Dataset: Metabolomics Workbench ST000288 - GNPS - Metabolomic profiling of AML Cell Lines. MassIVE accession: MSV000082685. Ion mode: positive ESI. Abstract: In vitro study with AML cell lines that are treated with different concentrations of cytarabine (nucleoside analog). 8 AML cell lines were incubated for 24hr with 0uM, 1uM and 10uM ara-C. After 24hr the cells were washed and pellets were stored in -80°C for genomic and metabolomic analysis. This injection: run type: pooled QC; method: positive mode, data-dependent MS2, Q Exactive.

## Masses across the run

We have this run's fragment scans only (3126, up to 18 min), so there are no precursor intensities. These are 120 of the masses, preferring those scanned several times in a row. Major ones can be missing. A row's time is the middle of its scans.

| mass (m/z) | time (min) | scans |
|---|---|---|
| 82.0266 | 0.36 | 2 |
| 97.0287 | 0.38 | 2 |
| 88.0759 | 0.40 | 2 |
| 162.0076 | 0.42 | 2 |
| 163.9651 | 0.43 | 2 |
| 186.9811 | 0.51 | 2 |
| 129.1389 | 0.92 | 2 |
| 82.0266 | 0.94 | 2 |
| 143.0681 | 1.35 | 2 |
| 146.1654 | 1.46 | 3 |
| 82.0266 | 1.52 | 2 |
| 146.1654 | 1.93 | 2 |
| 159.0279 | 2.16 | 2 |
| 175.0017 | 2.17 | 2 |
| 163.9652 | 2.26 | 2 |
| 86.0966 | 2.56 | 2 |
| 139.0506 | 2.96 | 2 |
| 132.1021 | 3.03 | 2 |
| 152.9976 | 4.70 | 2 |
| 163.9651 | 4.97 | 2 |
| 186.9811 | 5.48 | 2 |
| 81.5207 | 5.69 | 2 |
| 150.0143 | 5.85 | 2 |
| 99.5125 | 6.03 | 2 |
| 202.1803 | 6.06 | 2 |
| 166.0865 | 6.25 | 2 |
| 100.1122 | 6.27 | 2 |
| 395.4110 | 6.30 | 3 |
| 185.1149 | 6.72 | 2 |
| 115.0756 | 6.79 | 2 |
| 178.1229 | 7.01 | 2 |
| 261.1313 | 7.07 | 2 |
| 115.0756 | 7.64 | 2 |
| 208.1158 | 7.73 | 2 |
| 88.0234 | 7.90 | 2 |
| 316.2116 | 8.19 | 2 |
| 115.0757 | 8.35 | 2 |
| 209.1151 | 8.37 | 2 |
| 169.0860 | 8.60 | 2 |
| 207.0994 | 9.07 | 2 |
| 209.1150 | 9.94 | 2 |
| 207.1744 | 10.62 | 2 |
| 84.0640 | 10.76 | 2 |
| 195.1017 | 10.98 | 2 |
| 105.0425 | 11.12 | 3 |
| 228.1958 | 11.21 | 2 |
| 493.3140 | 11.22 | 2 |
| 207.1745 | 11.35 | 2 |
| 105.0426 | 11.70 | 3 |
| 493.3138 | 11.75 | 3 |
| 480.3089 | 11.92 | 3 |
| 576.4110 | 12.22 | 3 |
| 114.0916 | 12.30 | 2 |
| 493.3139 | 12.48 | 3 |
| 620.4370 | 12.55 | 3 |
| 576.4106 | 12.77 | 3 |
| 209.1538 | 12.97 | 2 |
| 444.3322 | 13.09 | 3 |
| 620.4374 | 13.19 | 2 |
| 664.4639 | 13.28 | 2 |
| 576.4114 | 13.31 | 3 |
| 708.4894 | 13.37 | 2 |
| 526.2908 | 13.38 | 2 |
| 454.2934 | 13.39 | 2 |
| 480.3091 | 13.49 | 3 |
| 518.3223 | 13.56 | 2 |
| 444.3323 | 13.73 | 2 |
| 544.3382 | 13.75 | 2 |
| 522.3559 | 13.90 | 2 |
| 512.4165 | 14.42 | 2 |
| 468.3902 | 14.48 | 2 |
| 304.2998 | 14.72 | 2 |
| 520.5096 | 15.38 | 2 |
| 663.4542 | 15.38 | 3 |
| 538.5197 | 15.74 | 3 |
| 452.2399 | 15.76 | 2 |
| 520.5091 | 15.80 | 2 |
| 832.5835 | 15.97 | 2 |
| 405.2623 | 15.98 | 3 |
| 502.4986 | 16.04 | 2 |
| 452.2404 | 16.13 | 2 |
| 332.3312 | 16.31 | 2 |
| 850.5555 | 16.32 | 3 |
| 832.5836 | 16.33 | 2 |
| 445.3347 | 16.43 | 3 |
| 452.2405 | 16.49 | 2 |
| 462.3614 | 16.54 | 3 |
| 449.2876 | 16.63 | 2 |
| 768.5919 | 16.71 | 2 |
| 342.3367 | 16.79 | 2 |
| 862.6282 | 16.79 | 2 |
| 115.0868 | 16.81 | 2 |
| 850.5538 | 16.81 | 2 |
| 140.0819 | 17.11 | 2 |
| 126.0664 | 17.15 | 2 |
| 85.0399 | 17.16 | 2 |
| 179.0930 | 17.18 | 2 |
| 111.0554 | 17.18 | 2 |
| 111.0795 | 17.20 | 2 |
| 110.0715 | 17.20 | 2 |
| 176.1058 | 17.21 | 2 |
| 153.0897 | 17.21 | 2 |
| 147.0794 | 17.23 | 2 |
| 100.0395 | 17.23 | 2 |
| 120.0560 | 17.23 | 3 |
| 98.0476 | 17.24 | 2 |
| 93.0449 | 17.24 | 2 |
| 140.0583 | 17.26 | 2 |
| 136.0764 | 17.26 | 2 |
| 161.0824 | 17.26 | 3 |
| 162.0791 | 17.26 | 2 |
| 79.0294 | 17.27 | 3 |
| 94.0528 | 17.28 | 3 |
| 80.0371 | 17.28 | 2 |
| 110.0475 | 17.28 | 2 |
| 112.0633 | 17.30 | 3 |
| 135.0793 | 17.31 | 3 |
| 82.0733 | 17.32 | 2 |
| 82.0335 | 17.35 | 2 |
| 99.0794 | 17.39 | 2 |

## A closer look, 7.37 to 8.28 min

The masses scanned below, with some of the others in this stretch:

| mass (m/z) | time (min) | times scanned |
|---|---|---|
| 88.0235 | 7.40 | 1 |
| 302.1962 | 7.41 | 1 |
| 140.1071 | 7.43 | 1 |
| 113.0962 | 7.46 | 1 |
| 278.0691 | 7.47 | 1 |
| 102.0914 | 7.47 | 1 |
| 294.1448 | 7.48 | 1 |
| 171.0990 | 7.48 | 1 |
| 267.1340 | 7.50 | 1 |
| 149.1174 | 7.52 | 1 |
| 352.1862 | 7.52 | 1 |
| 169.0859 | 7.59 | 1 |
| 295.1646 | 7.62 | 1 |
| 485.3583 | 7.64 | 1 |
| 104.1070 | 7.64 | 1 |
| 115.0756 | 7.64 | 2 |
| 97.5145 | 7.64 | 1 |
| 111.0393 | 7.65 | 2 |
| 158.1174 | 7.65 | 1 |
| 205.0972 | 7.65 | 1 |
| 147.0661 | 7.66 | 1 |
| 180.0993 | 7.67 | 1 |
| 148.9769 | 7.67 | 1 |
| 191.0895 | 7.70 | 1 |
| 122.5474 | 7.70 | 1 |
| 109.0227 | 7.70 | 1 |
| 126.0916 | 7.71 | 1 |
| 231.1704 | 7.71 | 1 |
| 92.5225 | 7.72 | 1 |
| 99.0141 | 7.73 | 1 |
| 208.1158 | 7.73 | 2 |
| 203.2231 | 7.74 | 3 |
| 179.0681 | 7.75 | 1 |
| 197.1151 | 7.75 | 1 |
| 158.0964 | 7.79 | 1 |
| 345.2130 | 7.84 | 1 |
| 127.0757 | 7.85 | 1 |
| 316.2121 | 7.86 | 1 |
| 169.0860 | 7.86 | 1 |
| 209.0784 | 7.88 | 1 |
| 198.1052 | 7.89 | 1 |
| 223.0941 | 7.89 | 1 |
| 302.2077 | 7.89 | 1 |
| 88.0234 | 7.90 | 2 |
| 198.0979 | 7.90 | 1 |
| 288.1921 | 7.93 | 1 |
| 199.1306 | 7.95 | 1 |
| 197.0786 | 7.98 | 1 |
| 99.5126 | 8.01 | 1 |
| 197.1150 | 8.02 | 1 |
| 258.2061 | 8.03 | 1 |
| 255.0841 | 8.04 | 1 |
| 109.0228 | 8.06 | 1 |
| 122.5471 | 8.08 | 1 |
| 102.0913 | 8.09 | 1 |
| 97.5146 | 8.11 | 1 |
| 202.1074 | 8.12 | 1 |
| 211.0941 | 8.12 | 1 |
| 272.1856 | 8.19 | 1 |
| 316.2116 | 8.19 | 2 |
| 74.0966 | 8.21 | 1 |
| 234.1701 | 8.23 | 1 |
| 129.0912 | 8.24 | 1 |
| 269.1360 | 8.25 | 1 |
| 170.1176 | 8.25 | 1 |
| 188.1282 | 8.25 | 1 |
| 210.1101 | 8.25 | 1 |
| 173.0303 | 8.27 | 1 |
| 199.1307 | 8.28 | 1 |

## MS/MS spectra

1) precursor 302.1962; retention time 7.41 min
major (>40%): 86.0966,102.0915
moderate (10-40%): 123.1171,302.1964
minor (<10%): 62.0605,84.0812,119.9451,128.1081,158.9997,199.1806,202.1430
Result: Tentatively CC1(C)CC(OC(=O)CCC(=O)O)CC(C)(C)N1CCO (C15H27NO5, [M+H]+).
Peak formulas, by exact mass:
62.0605 C2H8NO+
86.0966 C5H12N+
102.0915 C5H12NO+
123.1171 C9H15+
302.1964 precursor
Candidates for C15H27NO5 [M+H]+, with the chance of each:
CC1(C)CC(OC(=O)CCC(=O)O)CC(C)(C)N1CCO: 0.61
CC1(C)CC(O)CC(C)(C)N1CCOC(=O)CCC(=O)O: 0.05
CCON1C(C)(C)CC(OC(=O)CCC(=O)O)CC1(C)C: 0.04
CC(O)N1C(C)(C)CC(OC(=O)CCC(=O)O)CC1(C)C: 0.03
other: 0.27

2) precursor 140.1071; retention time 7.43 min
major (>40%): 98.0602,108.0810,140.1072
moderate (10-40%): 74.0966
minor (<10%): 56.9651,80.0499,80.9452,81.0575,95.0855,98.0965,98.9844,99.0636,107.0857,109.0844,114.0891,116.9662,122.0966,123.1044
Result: The ion is C8H14NO+.
Peak formulas, by exact mass:
74.0966 C4H12N+ (C4H2O lost)
98.0602 C5H8NO+ (C3H6 lost)
108.0810 C7H10N+ (CH4O lost)
140.1072 precursor

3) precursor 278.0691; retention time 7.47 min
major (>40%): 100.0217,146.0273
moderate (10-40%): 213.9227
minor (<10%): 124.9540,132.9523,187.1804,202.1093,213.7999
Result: Losses from the precursor: C5H8O4 to 146.0273. Formula candidates: C10H16NO6S+ 0.55. Top candidate: [M+H]+ of C10H15NO6S. Assuming C10H16NO6S+: fragments: 146.0273 C5H8NO2S+, 124.9540 CHO5S+, 100.0217 C4H6NS+.

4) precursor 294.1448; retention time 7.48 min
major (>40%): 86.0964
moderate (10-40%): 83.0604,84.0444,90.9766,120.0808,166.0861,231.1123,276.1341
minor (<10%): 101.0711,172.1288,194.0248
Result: Best ion formula, uncertain: C14H20N3O4+. The call may need more than this one scan.
Peak formulas, by exact mass:
83.0604 C4H7N2+
84.0444 C4H6NO+
86.0964 C5H12N+
101.0711 C4H9N2O+
120.0808 C8H10N+
166.0861 C9H12NO2+
231.1123 C13H15N2O2+ (CH5NO2 lost)
276.1341 C14H18N3O3+ (H2O lost)
Candidates for C14H19N3O4 [M+H]+, with the chance of each:
Phe-Gln, NC(=O)CCC(NC(=O)C(N)Cc1ccccc1)C(=O)O: 0.55
other: 0.45

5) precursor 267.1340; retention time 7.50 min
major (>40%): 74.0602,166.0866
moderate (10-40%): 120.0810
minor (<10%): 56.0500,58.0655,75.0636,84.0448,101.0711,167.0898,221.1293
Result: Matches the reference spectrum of H-Thr-Phe-OH. Formula C13H18N2O4, ion [M+H]+, structure CC(O)C(N)C(=O)NC(Cc1ccccc1)C(=O)O.
Peak formulas, by exact mass:
56.0500 C3H6N+
58.0655 C3H8N+
74.0602 C3H8NO+
84.0448 C4H6NO+
101.0711 C4H9N2O+
120.0810 C8H10N+ phenylalanine immonium
166.0866 C9H12NO2+ (piece *NC(Cc1ccccc1)C(=O)O)
221.1293 C12H17N2O2+ (CH2O2 lost)

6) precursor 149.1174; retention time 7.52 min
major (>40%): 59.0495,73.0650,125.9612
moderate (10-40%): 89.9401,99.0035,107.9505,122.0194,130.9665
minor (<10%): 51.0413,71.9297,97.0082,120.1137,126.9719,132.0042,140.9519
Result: Likely formula C7H16O3 ([M+H]+, ion C7H17O3+). Class: Organooxygen compounds.
Peak formulas, by exact mass:
59.0495 C3H7O+ (C4H10O2 lost)
73.0650 C4H9O+ (C3H8O2 lost)

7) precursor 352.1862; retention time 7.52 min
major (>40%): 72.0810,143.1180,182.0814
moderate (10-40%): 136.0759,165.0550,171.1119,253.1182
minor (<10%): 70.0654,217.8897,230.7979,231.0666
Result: Likely formula C17H25N3O5 ([M+H]+, ion C17H26N3O5+). Class: Polypeptides.
Peak formulas, by exact mass:
70.0654 C4H8N+
72.0810 C4H10N+
136.0759 C8H10NO+
143.1180 C7H15N2O+
165.0550 C9H9O3+
182.0814 C9H12NO3+
253.1182 C12H17N2O4+ (C5H9NO lost)
Candidates for C17H25N3O5 [M+H]+, with the chance of each:
Ala-Val-Tyr, CC(N)C(=O)NC(C(=O)NC(Cc1ccc(O)cc1)C(=O)O)C(C)C: 0.51
Val-Ala-Tyr, CC(NC(=O)C(N)C(C)C)C(=O)NC(Cc1ccc(O)cc1)C(=O)O: 0.10
Gly-Leu-Tyr, CC(C)CC(NC(=O)CN)C(=O)NC(Cc1ccc(O)cc1)C(=O)O: 0.08
other: 0.31

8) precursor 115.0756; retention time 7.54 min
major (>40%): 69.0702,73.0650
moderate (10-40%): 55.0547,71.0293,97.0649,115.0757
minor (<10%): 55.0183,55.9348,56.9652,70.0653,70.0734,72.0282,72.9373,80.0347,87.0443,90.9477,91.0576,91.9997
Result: Likely formula C6H10O2 ([M+H]+, ion C6H11O2+). Class: Lactones.
Peak formulas, by exact mass:
55.0183 C3H3O+ (C3H8O lost)
55.0547 C4H7+ (C2H4O2 lost)
69.0702 C5H9+ (CH2O2 lost)
73.0650 C4H9O+ (C2H2O lost)
87.0443 C4H7O2+ (C2H4 lost)
97.0649 C6H9O+ (H2O lost)
115.0757 precursor
Candidates for C6H10O2 [M+H]+, with the chance of each:
Caprolactone, O=C1CCCCCO1: 0.16
5-Hexanolide, CC1CCCC(=O)O1: 0.05
Gamma-Caprolactone, CCC1CCC(=O)O1: 0.04
other: 0.75

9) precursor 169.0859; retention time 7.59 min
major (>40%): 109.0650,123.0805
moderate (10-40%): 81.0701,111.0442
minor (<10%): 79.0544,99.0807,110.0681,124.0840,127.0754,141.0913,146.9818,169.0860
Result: Likely formula C9H12O3 ([M+H]+, ion C9H13O3+).
Peak formulas, by exact mass:
81.0701 C6H9+ (C3H4O3 lost)
99.0807 C6H11O+ (C3H2O2 lost)
109.0650 C7H9O+ (C2H4O2 lost)
111.0442 C6H7O2+ (C3H6O lost)
123.0805 C8H11O+ (CH2O2 lost)
141.0913 C8H13O2+ (CO lost)
169.0860 precursor
Candidates for C9H12O3 [M+H]+, with the chance of each:
3-methyl-2-(3-oxobutyl)-2H-furan-5-one, CC(=O)CCC1OC(=O)C=C1C: 0.13
3,5-dimethyl-5-(2-oxopropyl)furan-2-one, CC(=O)CC1(C)C=C(C)C(=O)O1: 0.05
CC(=O)CCC1=C(C)COC1=O (in silico): 0.04
other: 0.78

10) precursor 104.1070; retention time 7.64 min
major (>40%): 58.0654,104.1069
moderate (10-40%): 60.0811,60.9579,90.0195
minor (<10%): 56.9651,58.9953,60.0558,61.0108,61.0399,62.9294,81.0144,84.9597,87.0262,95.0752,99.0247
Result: Likely formula C5H14NO ([M]+, ion C5H14NO+).

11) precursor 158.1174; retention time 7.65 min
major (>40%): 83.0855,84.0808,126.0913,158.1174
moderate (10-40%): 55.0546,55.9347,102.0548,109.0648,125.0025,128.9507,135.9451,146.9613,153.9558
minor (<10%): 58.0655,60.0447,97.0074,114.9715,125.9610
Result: The ion is C8H16NO2+.
Peak formulas, by exact mass:
55.0546 C4H7+
58.0655 C3H8N+
60.0447 C2H6NO+ (C6H10O lost)
83.0855 C6H11+ (C2H5NO2 lost)
84.0808 C5H10N+ (C3H6O2 lost)
102.0548 C4H8NO2+ (C4H8 lost)
109.0648 C7H9O+
126.0913 C7H12NO+ (CH4O lost)
158.1174 precursor

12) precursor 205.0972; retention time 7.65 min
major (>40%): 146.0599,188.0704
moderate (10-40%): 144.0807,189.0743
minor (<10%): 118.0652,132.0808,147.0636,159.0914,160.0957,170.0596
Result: [M+H]+ of Tryptophan (C11H12N2O2); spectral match. NC(Cc1c[nH]c2ccccc12)C(=O)O The spectrum does not separate it from O=C(O)CNCc1c[nH]c2ccccc12.
Peak formulas, by exact mass:
118.0652 C8H8N+ (C3H5NO2 lost)
132.0808 C9H10N+ (C2H3NO2 lost)
144.0807 C10H10N+ (CH3NO2 lost)
146.0599 C9H8NO+ (C2H5NO lost)
159.0914 C10H11N2+ (CH2O2 lost)
170.0596 C11H8NO+ (H2O + NH3 lost)
188.0704 C11H10NO2+ (NH3 lost)

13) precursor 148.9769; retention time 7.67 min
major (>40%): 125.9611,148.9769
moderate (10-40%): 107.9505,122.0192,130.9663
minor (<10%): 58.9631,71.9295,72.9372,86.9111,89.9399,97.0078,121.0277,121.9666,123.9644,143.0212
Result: Reads as inorganic or metal-containing ion.

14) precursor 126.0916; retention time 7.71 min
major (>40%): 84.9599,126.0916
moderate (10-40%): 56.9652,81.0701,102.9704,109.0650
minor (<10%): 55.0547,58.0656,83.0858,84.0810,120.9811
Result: The ion is C7H12NO+. Possibly formed in the source. Much of the strong signal is not assigned to this ion.

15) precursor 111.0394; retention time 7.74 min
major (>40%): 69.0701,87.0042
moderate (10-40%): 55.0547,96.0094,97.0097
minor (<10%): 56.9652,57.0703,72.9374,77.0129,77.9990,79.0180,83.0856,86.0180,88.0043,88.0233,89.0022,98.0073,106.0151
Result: No confident match or formula.

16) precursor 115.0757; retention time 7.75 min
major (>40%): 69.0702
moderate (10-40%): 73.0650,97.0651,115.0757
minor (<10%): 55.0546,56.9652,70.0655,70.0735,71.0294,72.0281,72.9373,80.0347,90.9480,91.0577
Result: Likely formula C6H10O2 ([M+H]+, ion C6H11O2+).
Peak formulas, by exact mass:
69.0702 C5H9+ (CH2O2 lost)
73.0650 C4H9O+ (C2H2O lost)
97.0651 C6H9O+ (H2O lost)
115.0757 precursor
Candidates for C6H10O2 [M+H]+, with the chance of each:
Caprolactone, O=C1CCCCCO1: 0.16
5-Hexanolide, CC1CCCC(=O)O1: 0.05
Gamma-Caprolactone, CCC1CCC(=O)O1: 0.04
other: 0.75

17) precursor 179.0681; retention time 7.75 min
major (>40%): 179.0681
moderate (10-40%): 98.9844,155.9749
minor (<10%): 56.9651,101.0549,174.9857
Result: Best ion formula, uncertain: C8H12NaO3+.

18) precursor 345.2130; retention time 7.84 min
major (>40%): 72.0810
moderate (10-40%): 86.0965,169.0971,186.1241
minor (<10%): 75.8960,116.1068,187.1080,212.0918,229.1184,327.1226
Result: Likely formula C15H28N4O5 ([M+H]+, ion C15H29N4O5+).
Peak formulas, by exact mass:
72.0810 C4H10N+
86.0965 C5H12N+
116.1068 C6H14NO+
169.0971 C8H13N2O2+
186.1241 C8H16N3O2+
187.1080 C8H15N2O3+
212.0918 C10H14NO4+
229.1184 C10H17N2O4+
Candidates for C15H28N4O5 [M+H]+, with the chance of each:
Val-Asn-Ile, CCC(C)C(NC(=O)C(CC(N)=O)NC(=O)C(N)C(C)C)C(=O)O: 0.17
Val-Asn-Leu, CC(C)CC(NC(=O)C(CC(N)=O)NC(=O)C(N)C(C)C)C(=O)O: 0.14
other: 0.69

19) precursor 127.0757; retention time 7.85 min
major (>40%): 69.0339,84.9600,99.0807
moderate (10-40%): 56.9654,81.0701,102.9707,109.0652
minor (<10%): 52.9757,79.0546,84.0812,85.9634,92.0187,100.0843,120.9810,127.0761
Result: The ion is C7H11O2+.
Peak formulas, by exact mass:
69.0339 C4H5O+ (C3H6O lost)
79.0546 C6H7+ (CH4O2 lost)
81.0701 C6H9+ (CH2O2 lost)
99.0807 C6H11O+ (CO lost)
109.0652 C7H9O+ (H2O lost)
127.0761 precursor
Candidates for C7H10O2 [M+H]+, with the chance of each:
2-methyl-5-oxohex-2-enal, CC(=O)CC=C(C)C=O: 0.07
2,4-dimethyl-3-oxopent-4-enal, C=C(C)C(=O)C(C)C=O: 0.04
other: 0.89

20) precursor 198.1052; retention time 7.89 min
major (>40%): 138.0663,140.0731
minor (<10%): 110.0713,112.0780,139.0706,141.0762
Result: No confident match or formula.

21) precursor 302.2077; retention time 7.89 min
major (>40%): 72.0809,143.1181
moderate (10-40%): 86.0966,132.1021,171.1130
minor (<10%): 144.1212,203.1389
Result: Likely formula C14H27N3O4 ([M+H]+, ion C14H28N3O4+).
Peak formulas, by exact mass:
72.0809 C4H10N+
86.0966 C5H12N+
132.1021 C6H14NO2+
143.1181 C7H15N2O+
171.1130 C8H15N2O2+
203.1389 C9H19N2O3+ (C5H9NO lost)
Candidates for C14H27N3O4 [M+H]+, with the chance of each:
Ala-Val-Ile, CCC(C)C(NC(=O)C(NC(=O)C(C)N)C(C)C)C(=O)O: 0.18
Ala-Val-Leu, CC(C)CC(NC(=O)C(NC(=O)C(C)N)C(C)C)C(=O)O: 0.12
other: 0.70

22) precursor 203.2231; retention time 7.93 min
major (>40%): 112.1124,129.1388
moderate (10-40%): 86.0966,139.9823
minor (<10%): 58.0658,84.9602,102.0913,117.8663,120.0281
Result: C10H26N4, seen as [M+H]+; assigned to Spermine, NCCCNCCCCNCCCN. Class: Organonitrogen compounds.
Peak formulas, by exact mass:
58.0658 C3H8N+
86.0966 C5H12N+
129.1388 C7H17N2+ (piece *CCCCNCCCN)
Candidates for C10H26N4 [M+H]+, with the chance of each:
Spermine, NCCCNCCCCNCCCN: 0.91
other: 0.09

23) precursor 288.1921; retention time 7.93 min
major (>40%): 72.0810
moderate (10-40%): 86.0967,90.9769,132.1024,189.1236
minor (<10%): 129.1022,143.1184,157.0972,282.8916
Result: Likely formula C13H25N3O4 ([M+H]+, ion C13H26N3O4+).
Peak formulas, by exact mass:
72.0810 C4H10N+
86.0967 C5H12N+
129.1022 C6H13N2O+
132.1024 C6H14NO2+
143.1184 C7H15N2O+
157.0972 C7H13N2O2+
189.1236 C8H17N2O3+ (C5H9NO lost)
Candidates for C13H25N3O4 [M+H]+, with the chance of each:
Val-Gly-Ile, CCC(C)C(NC(=O)CNC(=O)C(N)C(C)C)C(=O)O: 0.36
Val-Gly-Leu, CC(C)CC(NC(=O)CNC(=O)C(N)C(C)C)C(=O)O: 0.09
other: 0.55

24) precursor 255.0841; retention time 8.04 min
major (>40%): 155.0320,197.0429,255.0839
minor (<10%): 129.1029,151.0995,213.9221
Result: The ion is C10H16NaO6+.
Peak formulas, by exact mass:
155.0320 C5H8NaO4+
197.0429 C7H10NaO5+ (C3H6O lost)
255.0839 precursor
Candidates for C10H16O6 [M+Na]+, with the chance of each:
CC(=O)OCC(O)C1OC(C)(C)OCC1=O: 0.11
CC(=O)OCC(O)C1OC(C)(C)OC1C=O: 0.05
other: 0.84

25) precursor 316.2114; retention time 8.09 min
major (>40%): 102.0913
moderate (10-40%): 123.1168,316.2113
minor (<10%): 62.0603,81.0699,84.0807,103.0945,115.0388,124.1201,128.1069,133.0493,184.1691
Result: Likely formula C16H29NO5 ([M+H]+, ion C16H30NO5+). Class: Fatty Acyls.
Peak formulas, by exact mass:
62.0603 C2H8NO+
102.0913 C5H12NO+
123.1168 C9H15+
316.2113 precursor
Candidates for C16H29NO5 [M+H]+, with the chance of each:
COC(=O)CCC(=O)OCCN1C(C)(C)CC(O)CC1(C)C: 0.11
CC1(C)CC(OC(=O)CCCC(=O)O)CC(C)(C)N1CCO (in silico): 0.03
COC(=O)CCC(=O)OC1CC(C)(C)N(CCO)C(C)(C)C1 (in silico): 0.03
other: 0.83

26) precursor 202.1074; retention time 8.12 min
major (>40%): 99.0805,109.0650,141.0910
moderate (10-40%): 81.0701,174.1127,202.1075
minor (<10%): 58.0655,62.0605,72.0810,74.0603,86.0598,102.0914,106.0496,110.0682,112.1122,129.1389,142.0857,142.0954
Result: The ion is C9H16NO4+.
Peak formulas, by exact mass:
58.0655 C3H8N+
81.0701 C6H9+
99.0805 C6H11O+
109.0650 C7H9O+ (C2H7NO3 lost)
112.1122 C7H14N+ (C2H2O4 lost)
141.0910 C8H13O2+ (CH3NO2 lost)
142.0857 C7H12NO2+ (C2H4O2 lost)
174.1127 C8H16NO3+ (CO lost)
202.1075 precursor

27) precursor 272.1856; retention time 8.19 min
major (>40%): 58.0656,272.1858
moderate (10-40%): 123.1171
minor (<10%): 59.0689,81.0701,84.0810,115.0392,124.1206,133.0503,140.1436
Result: The ion is C14H26NO4+.
Peak formulas, by exact mass:
58.0656 C3H8N+
81.0701 C6H9+
84.0810 C5H10N+
115.0392 C5H7O3+
123.1171 C9H15+
140.1436 C9H18N+
272.1858 precursor

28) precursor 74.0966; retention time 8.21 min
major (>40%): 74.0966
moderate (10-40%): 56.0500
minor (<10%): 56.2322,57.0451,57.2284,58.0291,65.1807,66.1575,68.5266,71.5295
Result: Best ion formula, uncertain: C4H12N+.

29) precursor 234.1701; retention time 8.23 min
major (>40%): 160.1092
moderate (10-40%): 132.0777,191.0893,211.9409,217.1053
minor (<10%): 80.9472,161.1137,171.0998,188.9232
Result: Best ion formula, uncertain: C11H24NO4+.
Candidates for C11H20O4 [M+NH4]+, with the chance of each:
8-O-ethyl 1-O-methyl octanedioate, CCOC(=O)CCCCCCC(=O)OC: 0.16
azelaic acid monoethyl ester, CCOC(=O)CCCCCCCC(=O)O: 0.05
Ethyl isopentyl succinate, CCOC(=O)CCC(=O)OCCC(C)C: 0.03
other: 0.76

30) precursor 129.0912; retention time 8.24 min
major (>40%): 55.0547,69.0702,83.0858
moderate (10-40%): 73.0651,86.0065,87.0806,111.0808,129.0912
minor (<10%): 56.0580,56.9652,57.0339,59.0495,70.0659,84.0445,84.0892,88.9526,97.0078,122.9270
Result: Likely formula C7H12O2 ([M+H]+, ion C7H13O2+).
Peak formulas, by exact mass:
55.0547 C4H7+ (C3H6O2 lost)
69.0702 C5H9+ (C2H4O2 lost)
73.0651 C4H9O+ (C3H4O lost)
83.0858 C6H11+ (CH2O2 lost)
87.0806 C5H11O+ (C2H2O lost)
111.0808 C7H11O+ (H2O lost)
129.0912 precursor
Candidates for C7H12O2 [M+H]+, with the chance of each:
CCC1CCCC(=O)O1: 0.04
4-butan-2-yloxetan-2-one, CCC(C)C1CC(=O)O1: 0.04
CC1CCC(=O)OC1C: 0.04
other: 0.88

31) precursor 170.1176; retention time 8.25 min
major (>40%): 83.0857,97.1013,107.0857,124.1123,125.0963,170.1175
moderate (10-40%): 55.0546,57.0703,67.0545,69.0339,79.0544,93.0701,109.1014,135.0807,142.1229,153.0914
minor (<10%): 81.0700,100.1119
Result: The ion is C9H16NO2+.
Peak formulas, by exact mass:
55.0546 C4H7+
57.0703 C4H9+
67.0545 C5H7+
69.0339 C4H5O+
79.0544 C6H7+ (C3H9NO2 lost)
81.0700 C6H9+ (C3H7NO2 lost)
83.0857 C6H11+ (C3H5NO2 lost)
93.0701 C7H9+ (C2H7NO2 lost)
97.1013 C7H13+ (C2H3NO2 lost)
100.1119 C6H14N+ (C3H2O2 lost)
107.0857 C8H11+ (CH5NO2 lost)
109.1014 C8H13+ (CH3NO2 lost)
124.1123 C8H14N+ (CH2O2 lost)
125.0963 C8H13O+ (CH3NO lost)
135.0807 C9H11O+ (H2O + NH3 lost)
142.1229 C8H16NO+ (CO lost)
153.0914 C9H13O2+ (NH3 lost)
170.1175 precursor

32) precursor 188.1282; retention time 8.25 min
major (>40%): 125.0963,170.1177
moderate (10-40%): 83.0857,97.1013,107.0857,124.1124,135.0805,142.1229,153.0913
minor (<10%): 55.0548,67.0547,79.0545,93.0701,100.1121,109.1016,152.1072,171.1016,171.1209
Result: Tentatively 9-amino-9-oxononanoic acid, NC(=O)CCCCCCCC(=O)O (C9H17NO3, [M+H]+).
Peak formulas, by exact mass:
67.0547 C5H7+
79.0545 C6H7+
83.0857 C6H11+
93.0701 C7H9+
97.1013 C7H13+ (C2H5NO3 lost)
107.0857 C8H11+
124.1124 C8H14N+ (CH2O2 + H2O lost)
125.0963 C8H13O+ (CH5NO2 lost)
135.0805 C9H11O+ (2 H2O + NH3 lost)
142.1229 C8H16NO+ (CH2O2 lost)
152.1072 C9H14NO+ (2 H2O lost)
153.0913 C9H13O2+ (H2O + NH3 lost)
170.1177 C9H16NO2+ (H2O lost)
171.1016 C9H15O3+ (NH3 lost)
Candidates for C9H17NO3 [M+H]+, with the chance of each:
9-amino-9-oxononanoic acid, NC(=O)CCCCCCCC(=O)O: 0.53
8-amino-7-oxononanoic acid, CC(N)C(=O)CCCCCC(=O)O: 0.07
8-amino-2-methyl-8-oxooctanoic acid, CC(CCCCCC(N)=O)C(=O)O: 0.05
other: 0.35

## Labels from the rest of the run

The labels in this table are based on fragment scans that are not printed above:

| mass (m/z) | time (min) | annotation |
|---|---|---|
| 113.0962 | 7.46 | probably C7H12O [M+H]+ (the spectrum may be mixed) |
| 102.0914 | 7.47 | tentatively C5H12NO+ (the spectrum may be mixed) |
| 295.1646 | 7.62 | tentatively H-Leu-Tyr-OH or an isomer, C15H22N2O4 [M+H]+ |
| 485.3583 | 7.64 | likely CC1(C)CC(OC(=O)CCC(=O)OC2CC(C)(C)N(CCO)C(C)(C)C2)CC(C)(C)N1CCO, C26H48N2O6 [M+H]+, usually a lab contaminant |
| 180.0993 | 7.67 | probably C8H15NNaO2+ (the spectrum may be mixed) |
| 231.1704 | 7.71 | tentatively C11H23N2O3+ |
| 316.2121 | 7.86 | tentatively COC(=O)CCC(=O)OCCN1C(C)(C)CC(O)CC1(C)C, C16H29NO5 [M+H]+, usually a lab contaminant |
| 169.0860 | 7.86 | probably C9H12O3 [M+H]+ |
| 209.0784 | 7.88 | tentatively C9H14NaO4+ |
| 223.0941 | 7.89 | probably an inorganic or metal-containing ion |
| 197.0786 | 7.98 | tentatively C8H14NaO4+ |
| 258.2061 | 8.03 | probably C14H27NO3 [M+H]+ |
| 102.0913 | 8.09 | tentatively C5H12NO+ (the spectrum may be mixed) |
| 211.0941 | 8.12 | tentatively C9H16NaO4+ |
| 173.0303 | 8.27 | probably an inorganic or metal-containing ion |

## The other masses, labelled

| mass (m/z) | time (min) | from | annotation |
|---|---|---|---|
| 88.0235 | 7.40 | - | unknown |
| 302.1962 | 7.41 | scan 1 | tentatively CC1(C)CC(OC(=O)CCC(=O)O)CC(C)(C)N1CCO, C15H27NO5 [M+H]+, usually a lab contaminant |
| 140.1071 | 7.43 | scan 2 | C8H14NO+ |
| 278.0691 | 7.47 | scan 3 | unknown |
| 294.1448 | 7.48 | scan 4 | tentatively C14H20N3O4+ |
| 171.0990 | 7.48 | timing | probably [M+Na]+ of the molecule that gives 149.1174 (C7H16O3) |
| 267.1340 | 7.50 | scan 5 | putatively H-Thr-Phe-OH, C13H18N2O4 [M+H]+ |
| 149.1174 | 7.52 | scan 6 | probably C7H16O3 [M+H]+ |
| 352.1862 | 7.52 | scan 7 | probably C17H25N3O5 [M+H]+ |
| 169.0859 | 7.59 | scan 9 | probably C9H12O3 [M+H]+ |
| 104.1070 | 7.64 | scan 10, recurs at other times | probably C5H14NO [M]+ (perhaps background, or a peak's tail) |
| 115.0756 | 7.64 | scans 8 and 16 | probably C6H10O2 [M+H]+ |
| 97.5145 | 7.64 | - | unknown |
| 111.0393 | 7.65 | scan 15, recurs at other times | unknown (perhaps background, or a peak's tail) |
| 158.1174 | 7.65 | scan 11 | C8H16NO2+ |
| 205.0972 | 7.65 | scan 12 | putatively Tryptophan or an isomer, C11H12N2O2 [M+H]+ |
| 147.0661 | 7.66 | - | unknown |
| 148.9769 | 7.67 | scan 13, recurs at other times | probably an inorganic or metal-containing ion (perhaps background, or a peak's tail) |
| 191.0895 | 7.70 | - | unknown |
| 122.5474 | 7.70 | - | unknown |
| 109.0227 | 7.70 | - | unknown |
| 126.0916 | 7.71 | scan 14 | probably C7H12NO+ (the spectrum may be mixed) |
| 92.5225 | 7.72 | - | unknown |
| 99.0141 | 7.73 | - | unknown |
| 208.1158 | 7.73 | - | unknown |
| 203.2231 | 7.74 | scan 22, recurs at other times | Spermine, C10H26N4 [M+H]+ (perhaps background, or a peak's tail) |
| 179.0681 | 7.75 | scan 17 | tentatively C8H12NaO3+ |
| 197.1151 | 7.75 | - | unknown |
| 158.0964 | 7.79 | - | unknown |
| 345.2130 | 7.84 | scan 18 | probably C15H28N4O5 [M+H]+ |
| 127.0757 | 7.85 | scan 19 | C7H11O2+ |
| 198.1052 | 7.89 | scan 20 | unknown |
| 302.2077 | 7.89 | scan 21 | probably C14H27N3O4 [M+H]+ |
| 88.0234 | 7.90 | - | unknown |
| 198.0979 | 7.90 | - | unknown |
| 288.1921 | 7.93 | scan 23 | probably C13H25N3O4 [M+H]+ |
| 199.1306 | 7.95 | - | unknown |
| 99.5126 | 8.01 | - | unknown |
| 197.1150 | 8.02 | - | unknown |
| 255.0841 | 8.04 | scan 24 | C10H16NaO6+ |
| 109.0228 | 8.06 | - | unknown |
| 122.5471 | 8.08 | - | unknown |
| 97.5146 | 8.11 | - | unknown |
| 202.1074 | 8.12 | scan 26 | C9H16NO4+ |
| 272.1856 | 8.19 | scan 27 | C14H26NO4+ |
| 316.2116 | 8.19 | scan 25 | probably C16H29NO5 [M+H]+ |
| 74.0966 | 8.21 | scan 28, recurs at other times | tentatively C4H12N+ (perhaps background, or a peak's tail) |
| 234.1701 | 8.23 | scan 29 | tentatively C11H24NO4+ |
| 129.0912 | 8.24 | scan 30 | probably C7H12O2 [M+H]+ |
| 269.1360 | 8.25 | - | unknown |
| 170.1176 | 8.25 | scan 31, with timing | probably [M+H-H2O]+ of the molecule that gives 188.1282 (tentatively 9-amino-9-oxononanoic acid) |
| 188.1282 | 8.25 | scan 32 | tentatively 9-amino-9-oxononanoic acid, C9H17NO3 [M+H]+ |
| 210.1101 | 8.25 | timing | probably [M+Na]+ of the molecule that gives 188.1282 (tentatively 9-amino-9-oxononanoic acid) |
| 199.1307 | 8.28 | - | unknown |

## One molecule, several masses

- At 7.52 min, 2 masses probably come from one molecule, C7H16O3: 149.1174 [M+H]+ and 171.0990 [M+Na]+.
- At 8.25 min, 3 masses probably come from one molecule, tentatively 9-amino-9-oxononanoic acid (C9H17NO3): 188.1282 [M+H]+, 210.1101 [M+Na]+ and 170.1176 [M+H-H2O]+.